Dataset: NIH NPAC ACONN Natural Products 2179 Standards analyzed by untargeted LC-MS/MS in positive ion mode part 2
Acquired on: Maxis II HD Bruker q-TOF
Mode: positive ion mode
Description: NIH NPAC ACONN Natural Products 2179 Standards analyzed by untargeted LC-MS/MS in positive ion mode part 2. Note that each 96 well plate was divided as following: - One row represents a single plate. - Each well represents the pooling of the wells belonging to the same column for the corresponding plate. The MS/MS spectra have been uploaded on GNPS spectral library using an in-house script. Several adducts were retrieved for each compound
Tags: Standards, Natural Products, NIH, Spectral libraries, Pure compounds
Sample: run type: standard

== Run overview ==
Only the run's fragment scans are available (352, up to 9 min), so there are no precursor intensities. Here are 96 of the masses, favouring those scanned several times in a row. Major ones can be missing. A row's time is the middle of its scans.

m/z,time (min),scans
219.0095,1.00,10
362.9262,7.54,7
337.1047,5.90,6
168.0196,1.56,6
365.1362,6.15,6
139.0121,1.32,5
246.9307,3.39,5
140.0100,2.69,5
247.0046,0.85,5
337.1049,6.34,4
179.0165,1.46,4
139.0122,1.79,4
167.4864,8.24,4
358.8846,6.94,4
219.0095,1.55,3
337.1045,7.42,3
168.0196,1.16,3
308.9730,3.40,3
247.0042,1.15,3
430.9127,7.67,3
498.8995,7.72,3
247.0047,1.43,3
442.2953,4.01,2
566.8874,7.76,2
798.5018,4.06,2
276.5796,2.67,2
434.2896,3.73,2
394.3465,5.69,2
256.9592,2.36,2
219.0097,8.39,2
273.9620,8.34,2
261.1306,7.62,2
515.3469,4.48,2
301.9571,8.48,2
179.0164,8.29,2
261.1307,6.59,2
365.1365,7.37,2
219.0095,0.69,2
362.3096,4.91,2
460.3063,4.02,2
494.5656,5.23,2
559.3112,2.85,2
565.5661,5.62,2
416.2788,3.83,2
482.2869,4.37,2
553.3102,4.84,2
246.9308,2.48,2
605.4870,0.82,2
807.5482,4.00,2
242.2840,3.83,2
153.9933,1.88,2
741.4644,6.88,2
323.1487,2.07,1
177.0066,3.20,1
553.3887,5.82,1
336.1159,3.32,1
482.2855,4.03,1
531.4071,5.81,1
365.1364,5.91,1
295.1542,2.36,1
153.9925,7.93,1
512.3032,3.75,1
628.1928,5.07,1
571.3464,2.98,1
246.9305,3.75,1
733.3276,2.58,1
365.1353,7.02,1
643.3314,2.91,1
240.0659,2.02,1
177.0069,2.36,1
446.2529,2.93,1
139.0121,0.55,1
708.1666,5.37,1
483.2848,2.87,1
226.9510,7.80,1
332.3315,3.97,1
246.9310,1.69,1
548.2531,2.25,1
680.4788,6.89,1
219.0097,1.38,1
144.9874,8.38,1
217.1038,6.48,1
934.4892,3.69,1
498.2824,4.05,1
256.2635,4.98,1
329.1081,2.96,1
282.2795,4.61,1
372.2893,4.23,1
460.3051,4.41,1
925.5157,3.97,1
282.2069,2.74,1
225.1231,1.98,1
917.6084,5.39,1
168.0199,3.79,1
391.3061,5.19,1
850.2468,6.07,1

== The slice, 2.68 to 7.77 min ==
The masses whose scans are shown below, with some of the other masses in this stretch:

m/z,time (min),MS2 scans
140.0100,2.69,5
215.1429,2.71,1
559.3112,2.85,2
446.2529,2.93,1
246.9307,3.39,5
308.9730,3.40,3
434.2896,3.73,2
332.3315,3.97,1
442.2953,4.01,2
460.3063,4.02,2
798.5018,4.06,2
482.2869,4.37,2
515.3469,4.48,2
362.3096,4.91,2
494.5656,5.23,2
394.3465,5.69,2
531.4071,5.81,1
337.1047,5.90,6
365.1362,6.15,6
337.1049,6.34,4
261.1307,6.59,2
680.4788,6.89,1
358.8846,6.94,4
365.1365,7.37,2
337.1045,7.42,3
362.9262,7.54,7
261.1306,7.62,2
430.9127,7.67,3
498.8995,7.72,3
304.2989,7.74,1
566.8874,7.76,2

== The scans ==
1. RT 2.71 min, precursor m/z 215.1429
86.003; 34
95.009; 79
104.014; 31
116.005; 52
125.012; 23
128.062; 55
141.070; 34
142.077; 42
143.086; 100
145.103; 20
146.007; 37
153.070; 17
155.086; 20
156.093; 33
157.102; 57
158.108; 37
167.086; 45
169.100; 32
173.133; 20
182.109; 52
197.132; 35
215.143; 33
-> Ion formula C15H19O+; adduct and structure open. (p = 0.97)

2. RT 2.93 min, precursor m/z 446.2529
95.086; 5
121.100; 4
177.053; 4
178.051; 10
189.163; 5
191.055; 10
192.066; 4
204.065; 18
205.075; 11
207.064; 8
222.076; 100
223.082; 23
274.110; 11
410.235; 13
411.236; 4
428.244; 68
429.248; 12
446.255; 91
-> Ion C25H36NO6+, likely [M+H]+ of C25H35NO6; structure open. (p = 0.97)

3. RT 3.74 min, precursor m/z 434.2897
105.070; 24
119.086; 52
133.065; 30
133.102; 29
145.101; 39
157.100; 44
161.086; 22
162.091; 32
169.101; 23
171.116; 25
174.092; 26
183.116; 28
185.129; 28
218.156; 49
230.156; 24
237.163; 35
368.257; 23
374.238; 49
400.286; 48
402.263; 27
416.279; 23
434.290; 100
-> Ion formula C25H40NO5+; adduct and structure open. (p = 0.90)

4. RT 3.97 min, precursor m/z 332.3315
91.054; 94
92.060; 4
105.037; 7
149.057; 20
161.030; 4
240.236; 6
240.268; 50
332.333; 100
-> Ion formula C23H42N+; adduct and structure open. (p = 1.00)

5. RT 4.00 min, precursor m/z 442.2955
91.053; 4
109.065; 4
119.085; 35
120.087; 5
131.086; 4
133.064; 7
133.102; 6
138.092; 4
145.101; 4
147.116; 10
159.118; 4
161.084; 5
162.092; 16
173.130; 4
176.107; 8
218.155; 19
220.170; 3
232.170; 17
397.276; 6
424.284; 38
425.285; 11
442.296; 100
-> Ion formula C27H40NO4+; adduct and structure open. (p = 1.00)

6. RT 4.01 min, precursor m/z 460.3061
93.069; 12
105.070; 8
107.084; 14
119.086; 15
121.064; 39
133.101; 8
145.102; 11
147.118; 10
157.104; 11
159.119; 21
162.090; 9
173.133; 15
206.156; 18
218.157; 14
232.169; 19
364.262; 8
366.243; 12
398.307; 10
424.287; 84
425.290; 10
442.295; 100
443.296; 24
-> Ion formula C27H42NO5+; adduct and structure open. (p = 0.97)

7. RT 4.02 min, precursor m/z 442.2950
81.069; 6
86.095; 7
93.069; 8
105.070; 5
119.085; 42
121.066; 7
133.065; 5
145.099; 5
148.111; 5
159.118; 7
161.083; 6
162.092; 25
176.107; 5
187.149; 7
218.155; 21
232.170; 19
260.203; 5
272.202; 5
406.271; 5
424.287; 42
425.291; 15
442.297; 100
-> Ion formula C27H40NO4+; adduct and structure open. (p = 1.00)

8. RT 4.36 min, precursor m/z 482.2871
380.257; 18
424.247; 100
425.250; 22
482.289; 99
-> Ion C27H41NNaO5+, likely [M+Na]+ of C27H41NO5; structure open. (p = 0.96)

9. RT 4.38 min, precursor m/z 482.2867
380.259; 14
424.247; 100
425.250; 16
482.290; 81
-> Ion C27H41NNaO5+, likely [M+Na]+ of C27H41NO5; structure open. (p = 0.96)

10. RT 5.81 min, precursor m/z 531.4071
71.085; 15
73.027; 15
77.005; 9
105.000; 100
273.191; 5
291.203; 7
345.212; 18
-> Ion C30H59O5S+, likely [M+H]+ of C30H58O5S; structure open. (p = 0.95). Class: Carboxylic acids and derivatives.
Candidates for C30H58O5S [M+H]+, with the chance of each: Didodecyl 3,3'-sulphinylbispropionate, CCCCCCCCCCCCOC(=O)CC[S+]([O-])CCC(=O)OCCCCCCCCCCCC: 0.44 | CCCCCCCCCCCCOC(=O)CCSCCC(=O)OCCCCCCC(O)CCCCC: 0.04 | CCCCCCCCCCCCOC(=O)CCSCC(O)C(=O)OCCCCCCCCCCCC: 0.03 | CCCCCCCCCCCCOC(=O)CCSCCC(=O)OCCCCCCCCCCCCO (in silico): 0.03 | other: 0.46

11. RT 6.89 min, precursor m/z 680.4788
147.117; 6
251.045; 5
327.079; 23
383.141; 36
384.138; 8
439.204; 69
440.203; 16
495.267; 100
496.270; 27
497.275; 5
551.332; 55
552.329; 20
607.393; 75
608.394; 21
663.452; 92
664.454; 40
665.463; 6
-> Ion formula C42H67NO4P+; adduct and structure open. (p = 0.94) Class: Organic phosphoric acids and derivatives.

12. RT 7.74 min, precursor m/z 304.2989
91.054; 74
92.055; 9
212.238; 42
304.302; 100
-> [M]+ of C21H38N: Benzododecinium, CCCCCCCCCCCC[N+](C)(C)Cc1ccccc1, or an isomer much like it. (p = 0.96). Class: Benzene and substituted derivatives.
Candidates for C21H38N [M]+, with the chance of each: Benzododecinium, CCCCCCCCCCCC[N+](C)(C)Cc1ccccc1: 0.48 | other: 0.52

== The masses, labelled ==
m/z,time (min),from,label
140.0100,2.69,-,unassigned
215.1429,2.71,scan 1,C15H19O+
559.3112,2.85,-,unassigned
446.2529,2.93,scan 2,probably C25H35NO6 [M+H]+
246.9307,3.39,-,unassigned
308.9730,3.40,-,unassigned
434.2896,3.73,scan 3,C25H40NO5+
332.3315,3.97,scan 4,C23H42N+
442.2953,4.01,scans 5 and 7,C27H40NO4+
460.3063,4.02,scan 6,C27H42NO5+
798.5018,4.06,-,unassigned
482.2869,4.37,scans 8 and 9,probably C27H41NO5 [M+Na]+
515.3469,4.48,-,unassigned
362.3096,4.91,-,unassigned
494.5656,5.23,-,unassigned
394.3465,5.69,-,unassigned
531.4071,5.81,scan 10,probably C30H58O5S [M+H]+
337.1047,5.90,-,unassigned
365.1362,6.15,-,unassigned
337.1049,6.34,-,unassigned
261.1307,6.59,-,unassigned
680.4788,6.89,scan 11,C42H67NO4P+
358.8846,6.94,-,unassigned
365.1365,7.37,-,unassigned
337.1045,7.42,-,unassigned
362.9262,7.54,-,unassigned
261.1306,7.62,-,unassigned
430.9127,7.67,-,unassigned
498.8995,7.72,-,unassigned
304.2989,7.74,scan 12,"Benzododecinium or an isomer, C21H38N [M]+, usually a lab contaminant"
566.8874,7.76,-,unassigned